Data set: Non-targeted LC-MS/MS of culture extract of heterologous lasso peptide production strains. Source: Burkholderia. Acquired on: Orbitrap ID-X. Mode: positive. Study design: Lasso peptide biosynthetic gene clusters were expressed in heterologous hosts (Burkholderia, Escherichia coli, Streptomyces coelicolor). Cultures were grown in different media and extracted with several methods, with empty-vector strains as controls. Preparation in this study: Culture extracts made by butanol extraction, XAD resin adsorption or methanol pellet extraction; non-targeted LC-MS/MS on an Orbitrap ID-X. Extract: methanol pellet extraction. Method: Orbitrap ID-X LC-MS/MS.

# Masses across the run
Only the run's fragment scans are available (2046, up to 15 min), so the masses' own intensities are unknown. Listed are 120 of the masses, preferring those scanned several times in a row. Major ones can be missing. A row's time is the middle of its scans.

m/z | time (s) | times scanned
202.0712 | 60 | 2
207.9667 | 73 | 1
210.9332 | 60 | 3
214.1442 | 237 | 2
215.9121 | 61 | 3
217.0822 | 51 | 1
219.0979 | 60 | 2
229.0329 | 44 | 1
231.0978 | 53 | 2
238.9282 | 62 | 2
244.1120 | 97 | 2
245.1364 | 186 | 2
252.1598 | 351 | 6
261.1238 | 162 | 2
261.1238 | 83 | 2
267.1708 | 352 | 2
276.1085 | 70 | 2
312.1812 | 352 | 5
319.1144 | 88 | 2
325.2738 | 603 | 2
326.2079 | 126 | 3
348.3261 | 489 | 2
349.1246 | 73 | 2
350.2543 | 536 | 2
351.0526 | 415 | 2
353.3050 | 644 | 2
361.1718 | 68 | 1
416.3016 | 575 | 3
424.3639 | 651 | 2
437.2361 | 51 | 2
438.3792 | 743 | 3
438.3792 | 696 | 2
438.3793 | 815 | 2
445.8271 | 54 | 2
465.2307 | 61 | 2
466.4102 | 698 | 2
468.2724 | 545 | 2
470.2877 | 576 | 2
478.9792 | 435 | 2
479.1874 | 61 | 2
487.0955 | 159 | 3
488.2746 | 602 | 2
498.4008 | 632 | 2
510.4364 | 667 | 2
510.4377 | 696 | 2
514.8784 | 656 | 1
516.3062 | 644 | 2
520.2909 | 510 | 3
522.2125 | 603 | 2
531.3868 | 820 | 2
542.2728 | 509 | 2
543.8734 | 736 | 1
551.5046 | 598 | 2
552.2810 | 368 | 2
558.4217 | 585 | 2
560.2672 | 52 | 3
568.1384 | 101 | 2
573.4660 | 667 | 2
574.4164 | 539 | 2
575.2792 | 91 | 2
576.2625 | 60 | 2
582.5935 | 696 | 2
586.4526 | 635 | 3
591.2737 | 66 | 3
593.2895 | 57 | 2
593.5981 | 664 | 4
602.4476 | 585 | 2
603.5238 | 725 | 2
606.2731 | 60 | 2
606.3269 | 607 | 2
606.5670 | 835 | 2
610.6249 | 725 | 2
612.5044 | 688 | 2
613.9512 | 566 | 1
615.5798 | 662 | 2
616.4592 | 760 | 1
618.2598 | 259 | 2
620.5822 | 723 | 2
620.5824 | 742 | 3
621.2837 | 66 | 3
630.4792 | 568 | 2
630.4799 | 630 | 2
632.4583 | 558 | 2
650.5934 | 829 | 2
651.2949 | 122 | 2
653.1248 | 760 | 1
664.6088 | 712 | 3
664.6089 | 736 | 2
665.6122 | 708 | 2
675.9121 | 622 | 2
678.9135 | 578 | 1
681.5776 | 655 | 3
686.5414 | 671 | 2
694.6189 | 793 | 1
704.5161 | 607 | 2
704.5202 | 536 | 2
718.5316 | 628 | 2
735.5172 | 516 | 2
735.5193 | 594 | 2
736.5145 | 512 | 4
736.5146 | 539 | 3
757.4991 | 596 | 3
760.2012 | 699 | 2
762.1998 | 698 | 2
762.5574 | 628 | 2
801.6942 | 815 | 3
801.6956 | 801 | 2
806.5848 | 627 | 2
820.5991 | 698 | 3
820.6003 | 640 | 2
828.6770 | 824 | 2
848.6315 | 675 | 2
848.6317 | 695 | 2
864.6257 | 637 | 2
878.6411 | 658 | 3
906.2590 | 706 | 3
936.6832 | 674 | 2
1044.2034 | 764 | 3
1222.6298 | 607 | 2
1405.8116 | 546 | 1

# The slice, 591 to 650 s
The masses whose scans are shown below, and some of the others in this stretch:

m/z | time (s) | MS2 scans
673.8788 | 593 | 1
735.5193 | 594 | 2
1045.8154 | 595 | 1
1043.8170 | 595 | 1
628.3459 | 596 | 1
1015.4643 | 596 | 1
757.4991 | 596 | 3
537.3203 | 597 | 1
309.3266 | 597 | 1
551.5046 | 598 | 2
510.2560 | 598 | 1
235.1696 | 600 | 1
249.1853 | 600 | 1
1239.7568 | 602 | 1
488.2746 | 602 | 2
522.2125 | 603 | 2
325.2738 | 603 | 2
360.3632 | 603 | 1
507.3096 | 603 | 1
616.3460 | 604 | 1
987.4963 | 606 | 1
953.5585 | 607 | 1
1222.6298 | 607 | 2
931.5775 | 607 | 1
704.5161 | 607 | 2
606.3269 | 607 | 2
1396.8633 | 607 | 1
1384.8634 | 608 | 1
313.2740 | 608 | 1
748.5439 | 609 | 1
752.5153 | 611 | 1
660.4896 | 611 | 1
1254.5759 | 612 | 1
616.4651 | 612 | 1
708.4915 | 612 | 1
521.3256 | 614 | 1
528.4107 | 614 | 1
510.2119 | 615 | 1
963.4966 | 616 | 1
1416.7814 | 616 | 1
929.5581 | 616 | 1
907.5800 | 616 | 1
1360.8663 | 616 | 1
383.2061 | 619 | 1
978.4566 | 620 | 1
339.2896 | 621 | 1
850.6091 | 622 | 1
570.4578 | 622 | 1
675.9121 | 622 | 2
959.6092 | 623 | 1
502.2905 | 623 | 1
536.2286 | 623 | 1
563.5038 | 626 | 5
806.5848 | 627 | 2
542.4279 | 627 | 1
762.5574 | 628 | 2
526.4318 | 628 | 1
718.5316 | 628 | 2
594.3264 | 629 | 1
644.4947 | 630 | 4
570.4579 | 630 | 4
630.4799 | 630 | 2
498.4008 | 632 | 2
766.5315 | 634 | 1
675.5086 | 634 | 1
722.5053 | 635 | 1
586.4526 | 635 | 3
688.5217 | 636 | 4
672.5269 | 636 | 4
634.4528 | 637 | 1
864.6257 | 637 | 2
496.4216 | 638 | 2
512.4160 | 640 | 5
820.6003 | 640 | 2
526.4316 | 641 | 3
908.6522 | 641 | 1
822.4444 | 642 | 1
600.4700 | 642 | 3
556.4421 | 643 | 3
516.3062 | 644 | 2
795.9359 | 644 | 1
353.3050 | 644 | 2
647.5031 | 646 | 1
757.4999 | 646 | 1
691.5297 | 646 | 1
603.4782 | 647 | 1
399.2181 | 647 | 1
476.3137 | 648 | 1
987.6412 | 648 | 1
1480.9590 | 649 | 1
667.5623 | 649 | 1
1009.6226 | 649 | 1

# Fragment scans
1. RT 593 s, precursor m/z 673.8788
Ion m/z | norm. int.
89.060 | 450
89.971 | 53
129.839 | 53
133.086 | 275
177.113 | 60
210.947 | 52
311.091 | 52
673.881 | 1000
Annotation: By mass alone: 89.060 C4H9O2+. Commonly read as 89.060 (polyethylene glycol unit), though other structures fit.

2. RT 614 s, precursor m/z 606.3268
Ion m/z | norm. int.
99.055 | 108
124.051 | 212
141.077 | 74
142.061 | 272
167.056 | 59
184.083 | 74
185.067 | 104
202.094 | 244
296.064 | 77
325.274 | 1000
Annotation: By mass alone: 142.061 C5H8N3O2+, 141.077 C5H9N4O+, 124.051 C5H6N3O+, 99.055 C4H7N2O+.

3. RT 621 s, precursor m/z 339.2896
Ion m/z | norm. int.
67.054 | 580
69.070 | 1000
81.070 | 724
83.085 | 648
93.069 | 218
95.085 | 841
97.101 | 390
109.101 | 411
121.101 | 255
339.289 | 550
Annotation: Ion formula C21H39O3+; adduct and structure open. Estimated probability 1.00. Likely class: Glycerolipids.
Annotated peaks: m/z 339.289 precursor; m/z 121.101 C9H13+; m/z 109.101 C8H13+; m/z 97.101 C7H13+; m/z 95.085 C7H11+; m/z 93.069 C7H9+; m/z 83.085 C6H11+; m/z 81.070 C6H9+; m/z 69.070 C5H9+; m/z 67.054 C5H7+

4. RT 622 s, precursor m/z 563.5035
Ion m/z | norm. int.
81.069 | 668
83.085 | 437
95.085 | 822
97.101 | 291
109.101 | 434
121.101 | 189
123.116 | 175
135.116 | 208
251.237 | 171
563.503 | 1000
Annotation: Ion formula C36H67O4+; adduct and structure open. Estimated probability 0.99. Likely class: Glycerolipids.
Annotated peaks: m/z 563.503 precursor; m/z 251.237 C17H31O+; m/z 135.116 C10H15+; m/z 123.116 C9H15+; m/z 121.101 C9H13+; m/z 109.101 C8H13+; m/z 97.101 C7H13+; m/z 95.085 C7H11+; m/z 83.085 C6H11+; m/z 81.069 C6H9+

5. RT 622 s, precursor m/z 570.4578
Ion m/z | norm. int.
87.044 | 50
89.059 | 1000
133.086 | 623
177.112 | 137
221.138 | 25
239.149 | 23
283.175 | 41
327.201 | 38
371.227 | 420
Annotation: Likely formula C29H60O9 ([M+NH4]+, ion C29H64NO9+). Estimated probability 0.96. Likely class: Organooxygen compounds.
Annotated peaks: m/z 371.227 C16H35O9+; m/z 283.175 C12H27O7+; m/z 177.112 C8H17O4+; m/z 89.059 C4H9O2+; m/z 87.044 C4H7O2+
Chance of each structure for C29H60O9 [M+NH4]+: CCCCCCCCCCCC(C)OCCOCCOCCOCCOCCOCCOCCOCCO 26%; CCCCCCCCCCCCCOCCOCCOCCOCCOCCOCCOCCOCCO 14%; CCCCCCCCCCC(CC)OCCOCCOCCOCCOCCOCCOCCOCCO (in silico) 4%; CCCCCCC(CCCCCC)OCCOCCOCCOCCOCCOCCOCCOCCO (in silico) 3%; not listed 53%

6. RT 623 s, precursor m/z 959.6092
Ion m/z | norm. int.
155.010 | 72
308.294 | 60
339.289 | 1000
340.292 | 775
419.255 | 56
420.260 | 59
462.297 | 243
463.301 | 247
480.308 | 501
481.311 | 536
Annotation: Ion formula C46H93N2O14P2+; adduct and structure open. Estimated probability 0.97. Likely class: Glycerophospholipids.
Annotated peaks: m/z 480.308 C23H47NO7P+; m/z 462.297 C23H45NO6P+; m/z 420.260 C20H38NO8+; m/z 339.289 C21H39O3+; m/z 308.294 C20H38NO+; m/z 155.010 C3H8O5P+

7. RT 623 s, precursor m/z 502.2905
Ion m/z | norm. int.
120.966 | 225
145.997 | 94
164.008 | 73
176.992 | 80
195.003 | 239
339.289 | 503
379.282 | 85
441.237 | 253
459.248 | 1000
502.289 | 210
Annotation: LPE 18:1, C23H46NO7P, [M+Na]+ (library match). Double-bond position and branching are not determined. Class: lysophosphatidylethanolamine.
Annotated peaks: m/z 502.289 precursor; m/z 459.248 C21H41NaO7P+; m/z 441.237 C21H39NaO6P+; m/z 379.282 C21H40NaO4+; m/z 339.289 C21H39O3+; m/z 195.003 C3H9NaO6P+; m/z 176.992 C3H7NaO5P+; m/z 164.008 C2H8NNaO4P+; m/z 145.997 C2H6NNaO3P+

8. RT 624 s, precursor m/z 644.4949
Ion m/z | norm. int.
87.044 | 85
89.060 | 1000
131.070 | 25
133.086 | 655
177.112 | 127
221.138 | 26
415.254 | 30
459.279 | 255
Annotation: Likely formula C32H66O11 ([M+NH4]+, ion C32H70NO11+). Estimated probability 0.90. Likely class: Organooxygen compounds.
Annotated peaks: m/z 459.279 C20H43O11+; m/z 177.112 C8H17O4+; m/z 89.060 C4H9O2+; m/z 87.044 C4H7O2+
Chance of each structure for C32H66O11 [M+NH4]+: CCCCCCCCCCCCOCCOCCOCCOCCOCCOCCOCCOCCOCCOCCO 37%; CC(C)CC(C)CC(CC(C)C)OCCOCCOCCOCCOCCOCCOCCOCCOCCOCCO 6%; CCCCCCCCCCC(C)OCCOCCOCCOCCOCCOCCOCCOCCOCCOCCO (in silico) 4%; not listed 53%

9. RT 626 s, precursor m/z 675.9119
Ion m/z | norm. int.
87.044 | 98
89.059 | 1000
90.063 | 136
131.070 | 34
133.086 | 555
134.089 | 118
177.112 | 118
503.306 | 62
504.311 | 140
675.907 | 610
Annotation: By mass alone: 89.059 C4H9O2+, 87.044 C4H7O2+. Commonly read as 89.059 (polyethylene glycol unit), though other structures fit.

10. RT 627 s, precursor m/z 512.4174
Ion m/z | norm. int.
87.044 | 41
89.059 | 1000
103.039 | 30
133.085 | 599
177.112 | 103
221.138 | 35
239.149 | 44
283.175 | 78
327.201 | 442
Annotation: Likely formula C26H54O8 ([M+NH4]+, ion C26H58NO8+). Estimated probability 0.96. Likely class: Organooxygen compounds.
Annotated peaks: m/z 327.201 C14H31O8+; m/z 283.175 C12H27O7+; m/z 239.149 C10H23O6+; m/z 177.112 C8H17O4+; m/z 89.059 C4H9O2+; m/z 87.044 C4H7O2+

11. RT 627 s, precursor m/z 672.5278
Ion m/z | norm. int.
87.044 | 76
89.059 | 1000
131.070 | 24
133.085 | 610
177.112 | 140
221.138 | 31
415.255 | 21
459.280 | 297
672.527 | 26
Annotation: Likely formula C34H70O11 ([M+NH4]+, ion C34H74NO11+). Estimated probability 0.93. Likely class: Organooxygen compounds.
Annotated peaks: m/z 672.527 precursor; m/z 459.280 C20H43O11+; m/z 177.112 C8H17O4+; m/z 89.059 C4H9O2+; m/z 87.044 C4H7O2+
Chance of each structure for C34H70O11 [M+NH4]+: CCCCCCCCCCCCCCOCCOCCOCCOCCOCCOCCOCCOCCOCCOCCO 28%; CCCCCCCCCCCCC(C)OCCOCCOCCOCCOCCOCCOCCOCCOCCOCCO (in silico) 5%; not listed 67%

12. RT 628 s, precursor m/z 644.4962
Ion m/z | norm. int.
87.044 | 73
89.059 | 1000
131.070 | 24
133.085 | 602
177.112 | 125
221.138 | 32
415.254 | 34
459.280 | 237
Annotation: Likely formula C32H66O11 ([M+NH4]+, ion C32H70NO11+). Estimated probability 0.90. Likely class: Organooxygen compounds.
Annotated peaks: m/z 459.280 C20H43O11+; m/z 177.112 C8H17O4+; m/z 89.059 C4H9O2+; m/z 87.044 C4H7O2+
Chance of each structure for C32H66O11 [M+NH4]+: CCCCCCCCCCCCOCCOCCOCCOCCOCCOCCOCCOCCOCCOCCO 37%; CC(C)CC(C)CC(CC(C)C)OCCOCCOCCOCCOCCOCCOCCOCCOCCOCCO 6%; CCCCCCCCCCC(C)OCCOCCOCCOCCOCCOCCOCCOCCOCCOCCO (in silico) 4%; not listed 53%

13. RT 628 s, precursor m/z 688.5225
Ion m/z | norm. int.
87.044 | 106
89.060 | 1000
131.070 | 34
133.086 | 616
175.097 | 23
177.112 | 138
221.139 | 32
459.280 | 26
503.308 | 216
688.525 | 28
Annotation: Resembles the [M+NH4]+ spectrum of Polidocanol (CCCCCCCCCCCCOCCOCCOCCOCCOCCOCCOCCOCCOCCO, m/z 600.4681); the precursor differs by +C4H8O2. Ion C34H74NO12+, neutral C34H70O12. Treat the relationship as a lead only.
Annotated peaks: m/z 688.525 precursor; m/z 503.308 C22H47O12+; m/z 221.139 C10H21O5+; m/z 177.112 C8H17O4+; m/z 175.097 C8H15O4+; m/z 131.070 C6H11O3+; m/z 89.060 C4H9O2+; m/z 87.044 C4H7O2+

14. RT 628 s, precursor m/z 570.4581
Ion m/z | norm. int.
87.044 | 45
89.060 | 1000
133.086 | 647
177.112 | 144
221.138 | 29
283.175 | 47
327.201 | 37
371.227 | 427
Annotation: Likely formula C29H60O9 ([M+NH4]+, ion C29H64NO9+). Estimated probability 0.96. Likely class: Organooxygen compounds.
Annotated peaks: m/z 371.227 C16H35O9+; m/z 283.175 C12H27O7+; m/z 177.112 C8H17O4+; m/z 89.060 C4H9O2+; m/z 87.044 C4H7O2+
Chance of each structure for C29H60O9 [M+NH4]+: CCCCCCCCCCCC(C)OCCOCCOCCOCCOCCOCCOCCOCCO 26%; CCCCCCCCCCCCCOCCOCCOCCOCCOCCOCCOCCOCCO 14%; CCCCCCCCCCC(CC)OCCOCCOCCOCCOCCOCCOCCOCCO (in silico) 4%; CCCCCCC(CCCCCC)OCCOCCOCCOCCOCCOCCOCCOCCO (in silico) 3%; not listed 53%

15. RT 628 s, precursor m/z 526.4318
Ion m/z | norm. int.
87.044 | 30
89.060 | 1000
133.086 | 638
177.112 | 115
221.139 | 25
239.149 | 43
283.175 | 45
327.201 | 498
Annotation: Likely formula C27H56O8 ([M+NH4]+, ion C27H60NO8+). Estimated probability 0.99. Likely class: Organooxygen compounds.
Annotated peaks: m/z 327.201 C14H31O8+; m/z 283.175 C12H27O7+; m/z 239.149 C10H23O6+
Chance of each structure for C27H56O8 [M+NH4]+: CCCCCCCCCCCCCOCCOCCOCCOCCOCCOCCOCCO 19%; CCCCCCCCCCCC(C)OCCOCCOCCOCCOCCOCCOCCO (in silico) 10%; not listed 71%

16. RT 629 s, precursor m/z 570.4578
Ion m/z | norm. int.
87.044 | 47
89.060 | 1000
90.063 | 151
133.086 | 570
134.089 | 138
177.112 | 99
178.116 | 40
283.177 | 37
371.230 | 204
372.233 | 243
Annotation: Likely formula C29H60O9 ([M+NH4]+, ion C29H64NO9+). Estimated probability 0.96. Likely class: Organooxygen compounds.
Annotated peaks: m/z 177.112 C8H17O4+; m/z 89.060 C4H9O2+; m/z 87.044 C4H7O2+
Chance of each structure for C29H60O9 [M+NH4]+: CCCCCCCCCCCC(C)OCCOCCOCCOCCOCCOCCOCCOCCO 26%; CCCCCCCCCCCCCOCCOCCOCCOCCOCCOCCOCCOCCO 14%; CCCCCCCCCCC(CC)OCCOCCOCCOCCOCCOCCOCCOCCO (in silico) 4%; CCCCCCC(CCCCCC)OCCOCCOCCOCCOCCOCCOCCOCCO (in silico) 3%; not listed 53%

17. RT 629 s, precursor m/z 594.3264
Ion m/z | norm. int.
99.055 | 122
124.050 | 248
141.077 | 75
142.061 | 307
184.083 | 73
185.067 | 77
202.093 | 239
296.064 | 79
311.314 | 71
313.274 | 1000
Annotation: By mass alone: 142.061 C5H8N3O2+, 141.077 C5H9N4O+, 124.050 C5H6N3O+, 99.055 C4H7N2O+.

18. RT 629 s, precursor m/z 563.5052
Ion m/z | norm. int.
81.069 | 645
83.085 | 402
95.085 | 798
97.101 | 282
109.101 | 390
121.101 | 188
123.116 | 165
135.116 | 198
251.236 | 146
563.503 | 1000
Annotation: Likely formula C36H68O5 ([M+H-H2O]+, ion C36H67O4+). Estimated probability 0.94. Likely class: Glycerolipids.
Annotated peaks: m/z 563.503 precursor; m/z 251.236 C17H31O+; m/z 135.116 C10H15+; m/z 123.116 C9H15+; m/z 121.101 C9H13+; m/z 109.101 C8H13+; m/z 97.101 C7H13+; m/z 95.085 C7H11+; m/z 83.085 C6H11+; m/z 81.069 C6H9+

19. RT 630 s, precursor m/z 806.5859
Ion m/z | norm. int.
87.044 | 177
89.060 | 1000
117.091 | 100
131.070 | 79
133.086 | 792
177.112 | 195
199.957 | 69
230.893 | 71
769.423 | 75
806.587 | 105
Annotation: Likely formula C39H80O15 ([M+NH4]+, ion C39H84NO15+). Estimated probability 0.72. Likely class: Organooxygen compounds.
Annotated peaks: m/z 806.587 precursor; m/z 177.112 C8H17O4+; m/z 131.070 C6H11O3+; m/z 117.091 C6H13O2+; m/z 89.060 C4H9O2+; m/z 87.044 C4H7O2+

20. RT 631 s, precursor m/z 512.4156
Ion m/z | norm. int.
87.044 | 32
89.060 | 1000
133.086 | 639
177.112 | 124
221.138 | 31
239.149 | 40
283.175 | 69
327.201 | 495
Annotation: Likely formula C26H54O8 ([M+NH4]+, ion C26H58NO8+). Estimated probability 0.96. Likely class: Organooxygen compounds.
Annotated peaks: m/z 327.201 C14H31O8+; m/z 283.175 C12H27O7+; m/z 177.112 C8H17O4+; m/z 89.060 C4H9O2+

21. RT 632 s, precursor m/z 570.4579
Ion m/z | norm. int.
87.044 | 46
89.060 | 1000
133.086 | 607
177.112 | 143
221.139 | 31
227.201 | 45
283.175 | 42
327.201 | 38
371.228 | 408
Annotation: Likely formula C29H60O9 ([M+NH4]+, ion C29H64NO9+). Estimated probability 0.96. Likely class: Organooxygen compounds.
Annotated peaks: m/z 371.228 C16H35O9+; m/z 283.175 C12H27O7+; m/z 227.201 C14H27O2+; m/z 177.112 C8H17O4+; m/z 89.060 C4H9O2+; m/z 87.044 C4H7O2+
Chance of each structure for C29H60O9 [M+NH4]+: CCCCCCCCCCCC(C)OCCOCCOCCOCCOCCOCCOCCOCCO 26%; CCCCCCCCCCCCCOCCOCCOCCOCCOCCOCCOCCOCCO 14%; CCCCCCCCCCC(CC)OCCOCCOCCOCCOCCOCCOCCOCCO (in silico) 4%; CCCCCCC(CCCCCC)OCCOCCOCCOCCOCCOCCOCCOCCO (in silico) 3%; not listed 53%

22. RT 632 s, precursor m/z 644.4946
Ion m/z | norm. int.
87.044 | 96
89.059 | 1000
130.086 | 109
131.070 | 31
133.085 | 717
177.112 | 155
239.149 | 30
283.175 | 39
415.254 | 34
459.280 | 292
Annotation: Likely formula C32H66O11 ([M+NH4]+, ion C32H70NO11+). Estimated probability 0.90. Likely class: Organooxygen compounds.
Annotated peaks: m/z 459.280 C20H43O11+; m/z 177.112 C8H17O4+; m/z 89.059 C4H9O2+; m/z 87.044 C4H7O2+
Chance of each structure for C32H66O11 [M+NH4]+: CCCCCCCCCCCCOCCOCCOCCOCCOCCOCCOCCOCCOCCOCCO 37%; CC(C)CC(C)CC(CC(C)C)OCCOCCOCCOCCOCCOCCOCCOCCOCCOCCO 6%; CCCCCCCCCCC(C)OCCOCCOCCOCCOCCOCCOCCOCCOCCOCCO (in silico) 4%; not listed 53%

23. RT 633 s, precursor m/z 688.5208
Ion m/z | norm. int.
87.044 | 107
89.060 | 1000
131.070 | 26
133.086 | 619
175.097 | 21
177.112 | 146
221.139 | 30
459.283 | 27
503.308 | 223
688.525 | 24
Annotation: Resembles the [M+NH4]+ spectrum of Polidocanol (CCCCCCCCCCCCOCCOCCOCCOCCOCCOCCOCCOCCOCCO, m/z 600.4681); the precursor differs by +C4H8O2. So [M+NH4]+ of C34H70O12. The formula is firmer than the structure.
Annotated peaks: m/z 688.525 precursor; m/z 503.308 C22H47O12+; m/z 177.112 C8H17O4+; m/z 175.097 C8H15O4+; m/z 131.070 C6H11O3+; m/z 89.060 C4H9O2+; m/z 87.044 C4H7O2+

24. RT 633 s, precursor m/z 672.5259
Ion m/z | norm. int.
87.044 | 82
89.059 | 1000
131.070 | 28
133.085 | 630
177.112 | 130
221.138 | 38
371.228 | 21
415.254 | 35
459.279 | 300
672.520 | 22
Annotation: Likely formula C34H70O11 ([M+NH4]+, ion C34H74NO11+). Estimated probability 0.93. Likely class: Organooxygen compounds.
Annotated peaks: m/z 672.520 precursor; m/z 459.279 C20H43O11+; m/z 177.112 C8H17O4+; m/z 89.059 C4H9O2+; m/z 87.044 C4H7O2+
Chance of each structure for C34H70O11 [M+NH4]+: CCCCCCCCCCCCCCOCCOCCOCCOCCOCCOCCOCCOCCOCCOCCO 28%; CCCCCCCCCCCCC(C)OCCOCCOCCOCCOCCOCCOCCOCCOCCOCCO (in silico) 5%; not listed 67%

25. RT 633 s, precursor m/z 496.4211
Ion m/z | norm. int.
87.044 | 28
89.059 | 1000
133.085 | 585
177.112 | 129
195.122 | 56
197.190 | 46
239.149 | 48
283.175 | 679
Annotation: Likely formula C26H54O7 ([M+NH4]+, ion C26H58NO7+). Estimated probability 0.92. Likely class: Organooxygen compounds.
Annotated peaks: m/z 283.175 C12H27O7+; m/z 239.149 C10H23O6+; m/z 197.190 C13H25O+; m/z 195.122 C8H19O5+

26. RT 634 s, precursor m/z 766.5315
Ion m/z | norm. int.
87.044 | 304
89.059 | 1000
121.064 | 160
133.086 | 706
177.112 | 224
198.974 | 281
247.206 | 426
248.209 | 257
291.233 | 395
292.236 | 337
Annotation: Ion formula C39H76NO13+; adduct and structure open. Estimated probability 0.93.
Annotated peaks: m/z 247.206 C17H27O+; m/z 177.112 C8H17O4+; m/z 121.064 C8H9O+; m/z 89.059 C4H9O2+; m/z 87.044 C4H7O2+

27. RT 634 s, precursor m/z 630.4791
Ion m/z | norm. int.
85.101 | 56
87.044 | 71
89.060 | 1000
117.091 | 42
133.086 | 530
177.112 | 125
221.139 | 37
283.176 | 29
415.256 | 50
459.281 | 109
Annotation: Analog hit: Polidocanol | CCCCCCCCCCCCOCCOCCOCCOCCOCCOCCOCCOCCOCCO | [M+NH4]+ | delta +30.0106 | +CH2O. Formula C31H64O11, [M+NH4]+. The link is tentative.
Annotated peaks: m/z 283.176 C12H27O7+; m/z 221.139 C10H21O5+; m/z 177.112 C8H17O4+; m/z 117.091 C6H13O2+; m/z 89.060 C4H9O2+; m/z 87.044 C4H7O2+; m/z 85.101 C6H13+

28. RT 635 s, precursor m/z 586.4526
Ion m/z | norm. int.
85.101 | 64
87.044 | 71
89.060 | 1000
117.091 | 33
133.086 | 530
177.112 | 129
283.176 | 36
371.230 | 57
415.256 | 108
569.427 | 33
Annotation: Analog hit: Polidocanol | CCCCCCCCCCCCOCCOCCOCCOCCOCCOCCOCCOCCOCCO | [M+NH4]+ | delta -14.0157 | -CH2. Ion C29H64NO10+, neutral C29H60O10. Reads as one CH2 fewer (demethylated form or lower homolog). The formula is firmer than the structure.
Annotated peaks: m/z 569.427 C29H61O10+; m/z 283.176 C12H27O7+; m/z 177.112 C8H17O4+; m/z 117.091 C6H13O2+; m/z 89.060 C4H9O2+; m/z 87.044 C4H7O2+; m/z 85.101 C6H13+

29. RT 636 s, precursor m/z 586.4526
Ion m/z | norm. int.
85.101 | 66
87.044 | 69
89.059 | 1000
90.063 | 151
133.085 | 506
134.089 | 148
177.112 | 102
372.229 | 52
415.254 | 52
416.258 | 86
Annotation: Likely formula C29H60O10 ([M+NH4]+, ion C29H64NO10+). Estimated probability 0.93. Likely class: Organooxygen compounds.
Annotated peaks: m/z 415.254 C18H39O10+; m/z 177.112 C8H17O4+; m/z 89.059 C4H9O2+; m/z 87.044 C4H7O2+; m/z 85.101 C6H13+
Chance of each structure for C29H60O10 [M+NH4]+: CCCCCCCCCCCOCCOCCOCCOCCOCCOCCOCCOCCOCCO 17%; CCCCCCCCCC(C)OCCOCCOCCOCCOCCOCCOCCOCCOCCO (in silico) 5%; not listed 78%

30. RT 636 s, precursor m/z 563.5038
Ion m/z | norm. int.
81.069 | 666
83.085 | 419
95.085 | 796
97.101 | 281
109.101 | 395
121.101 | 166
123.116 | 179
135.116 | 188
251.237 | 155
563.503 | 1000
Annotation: Ion formula C36H67O4+; adduct and structure open. Estimated probability 0.99. Likely class: Glycerolipids.
Annotated peaks: m/z 563.503 precursor; m/z 251.237 C17H31O+; m/z 135.116 C10H15+; m/z 123.116 C9H15+; m/z 121.101 C9H13+; m/z 109.101 C8H13+; m/z 97.101 C7H13+; m/z 95.085 C7H11+; m/z 83.085 C6H11+; m/z 81.069 C6H9+

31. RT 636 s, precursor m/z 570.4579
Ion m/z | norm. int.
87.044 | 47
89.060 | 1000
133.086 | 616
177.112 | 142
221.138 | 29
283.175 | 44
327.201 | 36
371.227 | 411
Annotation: Likely formula C29H60O9 ([M+NH4]+, ion C29H64NO9+). Estimated probability 0.96. Likely class: Organooxygen compounds.
Annotated peaks: m/z 371.227 C16H35O9+; m/z 283.175 C12H27O7+; m/z 177.112 C8H17O4+; m/z 89.060 C4H9O2+; m/z 87.044 C4H7O2+
Chance of each structure for C29H60O9 [M+NH4]+: CCCCCCCCCCCC(C)OCCOCCOCCOCCOCCOCCOCCOCCO 26%; CCCCCCCCCCCCCOCCOCCOCCOCCOCCOCCOCCOCCO 14%; CCCCCCCCCCC(CC)OCCOCCOCCOCCOCCOCCOCCOCCO (in silico) 4%; CCCCCCC(CCCCCC)OCCOCCOCCOCCOCCOCCOCCOCCO (in silico) 3%; not listed 53%

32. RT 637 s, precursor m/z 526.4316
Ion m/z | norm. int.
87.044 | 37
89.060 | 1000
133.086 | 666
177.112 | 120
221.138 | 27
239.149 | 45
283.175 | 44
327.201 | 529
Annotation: Likely formula C27H56O8 ([M+NH4]+, ion C27H60NO8+). Estimated probability 0.99. Likely class: Organooxygen compounds.
Annotated peaks: m/z 327.201 C14H31O8+; m/z 283.175 C12H27O7+; m/z 239.149 C10H23O6+
Chance of each structure for C27H56O8 [M+NH4]+: CCCCCCCCCCCCCOCCOCCOCCOCCOCCOCCOCCO 19%; CCCCCCCCCCCC(C)OCCOCCOCCOCCOCCOCCOCCO (in silico) 10%; not listed 71%

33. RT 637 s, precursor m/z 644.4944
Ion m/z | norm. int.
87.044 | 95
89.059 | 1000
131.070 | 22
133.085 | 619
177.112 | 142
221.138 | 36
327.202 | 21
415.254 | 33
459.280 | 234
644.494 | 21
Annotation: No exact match. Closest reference: Polidocanol, CCCCCCCCCCCCOCCOCCOCCOCCOCCOCCOCCOCCOCCO ([M+NH4]+ 600.4681), shifted by +44.0262 (+C2H4O). Likely C32H66O11, observed as [M+NH4]+. The link is tentative.
Annotated peaks: m/z 644.494 precursor; m/z 459.280 C20H43O11+; m/z 415.254 C18H39O10+; m/z 327.202 C14H31O8+; m/z 221.138 C10H21O5+; m/z 177.112 C8H17O4+; m/z 131.070 C6H11O3+; m/z 89.059 C4H9O2+; m/z 87.044 C4H7O2+

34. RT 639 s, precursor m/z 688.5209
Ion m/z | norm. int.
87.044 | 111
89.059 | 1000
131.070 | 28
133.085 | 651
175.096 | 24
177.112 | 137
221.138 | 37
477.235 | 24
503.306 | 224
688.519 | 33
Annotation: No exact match. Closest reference: Polidocanol, CCCCCCCCCCCCOCCOCCOCCOCCOCCOCCOCCOCCOCCO ([M+NH4]+ 600.4681), shifted by +88.0524 (+C4H8O2). So [M+NH4]+ of C34H70O12. The scaffold is a hypothesis.
Annotated peaks: m/z 688.519 precursor; m/z 503.306 C22H47O12+; m/z 221.138 C10H21O5+; m/z 177.112 C8H17O4+; m/z 175.096 C8H15O4+; m/z 131.070 C6H11O3+; m/z 89.059 C4H9O2+; m/z 87.044 C4H7O2+

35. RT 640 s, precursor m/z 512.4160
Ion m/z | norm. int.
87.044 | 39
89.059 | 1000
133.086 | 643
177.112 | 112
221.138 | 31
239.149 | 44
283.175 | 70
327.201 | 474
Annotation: Likely formula C26H54O8 ([M+NH4]+, ion C26H58NO8+). Estimated probability 0.96. Likely class: Organooxygen compounds.
Annotated peaks: m/z 327.201 C14H31O8+; m/z 283.175 C12H27O7+; m/z 239.149 C10H23O6+; m/z 177.112 C8H17O4+; m/z 89.059 C4H9O2+

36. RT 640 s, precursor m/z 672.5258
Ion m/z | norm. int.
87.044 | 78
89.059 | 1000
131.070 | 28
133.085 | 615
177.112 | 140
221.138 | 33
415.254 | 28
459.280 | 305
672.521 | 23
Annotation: Likely formula C34H70O11 ([M+NH4]+, ion C34H74NO11+). Estimated probability 0.93. Likely class: Organooxygen compounds.
Annotated peaks: m/z 672.521 precursor; m/z 459.280 C20H43O11+; m/z 177.112 C8H17O4+; m/z 89.059 C4H9O2+; m/z 87.044 C4H7O2+
Chance of each structure for C34H70O11 [M+NH4]+: CCCCCCCCCCCCCCOCCOCCOCCOCCOCCOCCOCCOCCOCCOCCO 28%; CCCCCCCCCCCCC(C)OCCOCCOCCOCCOCCOCCOCCOCCOCCOCCO (in silico) 5%; not listed 67%

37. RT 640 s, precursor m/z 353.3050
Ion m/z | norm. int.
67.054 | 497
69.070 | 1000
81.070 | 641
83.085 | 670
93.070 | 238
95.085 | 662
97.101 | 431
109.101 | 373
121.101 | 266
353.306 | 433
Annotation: Ion formula C22H41O3+; adduct and structure open. Estimated probability 1.00. Likely class: Glycerolipids.
Annotated peaks: m/z 353.306 precursor; m/z 121.101 C9H13+; m/z 109.101 C8H13+; m/z 97.101 C7H13+; m/z 95.085 C7H11+; m/z 93.070 C7H9+; m/z 83.085 C6H11+; m/z 81.070 C6H9+; m/z 69.070 C5H9+; m/z 67.054 C5H7+

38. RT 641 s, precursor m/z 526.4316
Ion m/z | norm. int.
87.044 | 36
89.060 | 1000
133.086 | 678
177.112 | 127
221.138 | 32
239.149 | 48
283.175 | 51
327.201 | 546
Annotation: Likely formula C27H56O8 ([M+NH4]+, ion C27H60NO8+). Estimated probability 0.99. Likely class: Organooxygen compounds.
Annotated peaks: m/z 327.201 C14H31O8+; m/z 283.175 C12H27O7+; m/z 239.149 C10H23O6+
Chance of each structure for C27H56O8 [M+NH4]+: CCCCCCCCCCCCCOCCOCCOCCOCCOCCOCCOCCO 19%; CCCCCCCCCCCC(C)OCCOCCOCCOCCOCCOCCOCCO (in silico) 10%; not listed 71%

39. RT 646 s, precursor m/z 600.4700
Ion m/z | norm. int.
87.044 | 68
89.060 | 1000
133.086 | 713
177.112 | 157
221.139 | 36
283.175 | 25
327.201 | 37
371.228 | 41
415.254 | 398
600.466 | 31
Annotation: [M+NH4]+ of C30H62O10; probably Polidocanol, CCCCCCCCCCCCOCCOCCOCCOCCOCCOCCOCCOCCOCCO or a near isomer. Estimated probability 0.86. Likely class: Organooxygen compounds.
Annotated peaks: m/z 600.466 precursor; m/z 415.254 C18H39O10+; m/z 371.228 C16H35O9+; m/z 177.112 C8H17O4+; m/z 89.060 C4H9O2+; m/z 87.044 C4H7O2+

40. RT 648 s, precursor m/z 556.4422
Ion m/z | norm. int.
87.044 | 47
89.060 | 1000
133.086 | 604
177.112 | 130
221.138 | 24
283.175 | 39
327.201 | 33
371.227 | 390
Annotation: [M+NH4]+ of C28H58O9; probably Octaethylene glycol monododecyl ether, CCCCCCCCCCCCOCCOCCOCCOCCOCCOCCOCCOCCO or a near isomer. Estimated probability 0.71. Likely class: Organooxygen compounds.
Annotated peaks: m/z 371.227 C16H35O9+; m/z 177.112 C8H17O4+; m/z 89.060 C4H9O2+; m/z 87.044 C4H7O2+

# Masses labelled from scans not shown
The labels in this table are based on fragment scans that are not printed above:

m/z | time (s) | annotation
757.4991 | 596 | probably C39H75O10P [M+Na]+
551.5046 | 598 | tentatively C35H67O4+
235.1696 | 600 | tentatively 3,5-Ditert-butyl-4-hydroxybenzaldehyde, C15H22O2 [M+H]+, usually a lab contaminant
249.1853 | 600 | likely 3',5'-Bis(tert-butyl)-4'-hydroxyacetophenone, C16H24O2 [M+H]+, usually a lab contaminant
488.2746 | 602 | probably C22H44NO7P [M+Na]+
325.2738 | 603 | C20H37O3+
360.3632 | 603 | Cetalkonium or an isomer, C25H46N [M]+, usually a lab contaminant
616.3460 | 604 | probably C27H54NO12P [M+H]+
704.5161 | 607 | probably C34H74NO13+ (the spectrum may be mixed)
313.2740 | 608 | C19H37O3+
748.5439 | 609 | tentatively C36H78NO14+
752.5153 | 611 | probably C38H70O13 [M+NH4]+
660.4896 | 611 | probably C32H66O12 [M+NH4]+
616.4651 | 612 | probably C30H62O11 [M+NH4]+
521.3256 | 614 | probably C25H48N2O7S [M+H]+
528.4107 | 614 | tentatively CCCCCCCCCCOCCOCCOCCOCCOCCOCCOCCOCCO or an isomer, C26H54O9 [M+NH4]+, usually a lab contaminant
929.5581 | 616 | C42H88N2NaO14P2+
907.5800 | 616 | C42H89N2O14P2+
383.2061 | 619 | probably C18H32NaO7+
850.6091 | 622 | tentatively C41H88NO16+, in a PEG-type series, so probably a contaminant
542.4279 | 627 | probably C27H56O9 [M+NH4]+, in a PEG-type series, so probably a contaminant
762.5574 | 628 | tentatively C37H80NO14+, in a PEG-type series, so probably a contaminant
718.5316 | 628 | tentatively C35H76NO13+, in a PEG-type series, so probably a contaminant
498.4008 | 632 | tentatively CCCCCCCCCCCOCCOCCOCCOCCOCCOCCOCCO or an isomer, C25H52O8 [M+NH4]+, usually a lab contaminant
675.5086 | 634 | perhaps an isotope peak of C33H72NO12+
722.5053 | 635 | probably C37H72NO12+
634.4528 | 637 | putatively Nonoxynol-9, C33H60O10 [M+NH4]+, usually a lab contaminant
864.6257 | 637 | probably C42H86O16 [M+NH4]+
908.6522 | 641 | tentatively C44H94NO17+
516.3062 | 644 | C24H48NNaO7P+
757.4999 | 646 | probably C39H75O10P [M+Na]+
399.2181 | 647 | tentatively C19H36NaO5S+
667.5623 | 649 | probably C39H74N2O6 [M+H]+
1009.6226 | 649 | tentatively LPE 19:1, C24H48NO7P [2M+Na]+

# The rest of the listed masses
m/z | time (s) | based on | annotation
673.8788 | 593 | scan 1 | no label
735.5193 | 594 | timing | probably [M+H]+ of the molecule that gives 757.4991 (C39H75O10P)
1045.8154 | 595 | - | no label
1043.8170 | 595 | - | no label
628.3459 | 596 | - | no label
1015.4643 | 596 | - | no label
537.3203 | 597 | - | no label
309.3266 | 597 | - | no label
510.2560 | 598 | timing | probably [M+2Na-H]+ of the molecule that gives 488.2746 (C22H44NO7P)
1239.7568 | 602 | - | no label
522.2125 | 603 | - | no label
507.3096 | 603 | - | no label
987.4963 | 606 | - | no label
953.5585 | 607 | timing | probably [2M+Na]+ of the molecule that gives 488.2746 (C22H44NO7P)
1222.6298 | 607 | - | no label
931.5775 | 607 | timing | probably [2M+H]+ of the molecule that gives 488.2746 (C22H44NO7P)
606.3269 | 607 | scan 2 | no label
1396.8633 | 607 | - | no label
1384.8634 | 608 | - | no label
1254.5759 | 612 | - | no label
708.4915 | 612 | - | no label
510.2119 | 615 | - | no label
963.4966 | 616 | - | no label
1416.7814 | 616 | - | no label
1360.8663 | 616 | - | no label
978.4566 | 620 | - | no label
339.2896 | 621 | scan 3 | C21H39O3+
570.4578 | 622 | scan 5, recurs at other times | probably C29H60O9 [M+NH4]+ (perhaps background, or a peak's tail)
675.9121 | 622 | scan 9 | no label
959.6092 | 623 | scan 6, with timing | probably [2M+H]+ of the molecule that gives 502.2905 (putatively LPE 18:1)
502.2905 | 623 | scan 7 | putatively LPE 18:1, C23H46NO7P [M+Na]+
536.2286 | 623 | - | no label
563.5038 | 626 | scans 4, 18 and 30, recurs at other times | probably C36H68O5 [M+H-H2O]+ (perhaps background, or a peak's tail)
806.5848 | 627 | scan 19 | probably C39H80O15 [M+NH4]+, in a PEG-type series, so probably a contaminant
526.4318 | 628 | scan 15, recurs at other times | probably C27H56O8 [M+NH4]+ (perhaps background, or a peak's tail)
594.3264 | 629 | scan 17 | no label
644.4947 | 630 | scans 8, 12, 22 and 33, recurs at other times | probably C32H66O11 [M+NH4]+ (perhaps background, or a peak's tail)
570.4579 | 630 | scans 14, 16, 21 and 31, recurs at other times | probably C29H60O9 [M+NH4]+ (perhaps background, or a peak's tail)
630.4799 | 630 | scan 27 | probably C31H64O11 [M+NH4]+, in a PEG-type series, so probably a contaminant
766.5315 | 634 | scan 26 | C39H76NO13+
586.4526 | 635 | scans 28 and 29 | probably C29H60O10 [M+NH4]+, in a PEG-type series, so probably a contaminant
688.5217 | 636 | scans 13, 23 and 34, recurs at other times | probably C34H70O12 [M+NH4]+ (perhaps background, or a peak's tail)
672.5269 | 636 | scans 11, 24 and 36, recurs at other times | probably C34H70O11 [M+NH4]+ (perhaps background, or a peak's tail)
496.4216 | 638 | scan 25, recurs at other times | probably C26H54O7 [M+NH4]+ (perhaps background, or a peak's tail)
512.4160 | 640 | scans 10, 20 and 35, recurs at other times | probably C26H54O8 [M+NH4]+ (perhaps background, or a peak's tail)
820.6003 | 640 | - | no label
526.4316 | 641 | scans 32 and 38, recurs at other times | probably C27H56O8 [M+NH4]+ (perhaps background, or a peak's tail)
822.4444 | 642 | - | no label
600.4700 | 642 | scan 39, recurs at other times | likely Polidocanol or an isomer, C30H62O10 [M+NH4]+, usually a lab contaminant (perhaps background, or a peak's tail)
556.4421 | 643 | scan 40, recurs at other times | likely Octaethylene glycol monododecyl ether or an isomer, C28H58O9 [M+NH4]+, usually a lab contaminant (perhaps background, or a peak's tail)
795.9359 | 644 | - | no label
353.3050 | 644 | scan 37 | C22H41O3+
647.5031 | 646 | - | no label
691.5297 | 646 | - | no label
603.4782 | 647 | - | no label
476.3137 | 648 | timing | probably [M+H-H2O]+ of the molecule that gives 1009.6226 (tentatively LPE 19:1)
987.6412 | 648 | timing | probably [2M+H]+ of the molecule that gives 1009.6226 (tentatively LPE 19:1)
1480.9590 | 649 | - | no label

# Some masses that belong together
- At 596 s, 2 masses probably come from one molecule, C39H75O10P: 757.4991 [M+Na]+ and 735.5193 [M+H]+.
- At 602 s, 4 masses probably come from one molecule, C22H44NO7P: 488.2746 [M+Na]+, 510.2560 [M+2Na-H]+, 931.5775 [2M+H]+ and 953.5585 [2M+Na]+.
- At 623 s, 2 masses probably come from one molecule, putatively LPE 18:1 (C23H46NO7P): 502.2905 [M+Na]+ and 959.6092 [2M+H]+.
- At 649 s, 3 masses probably come from one molecule, tentatively LPE 19:1 (C24H48NO7P): 1009.6226 [2M+Na]+, 476.3137 [M+H-H2O]+ and 987.6412 [2M+H]+.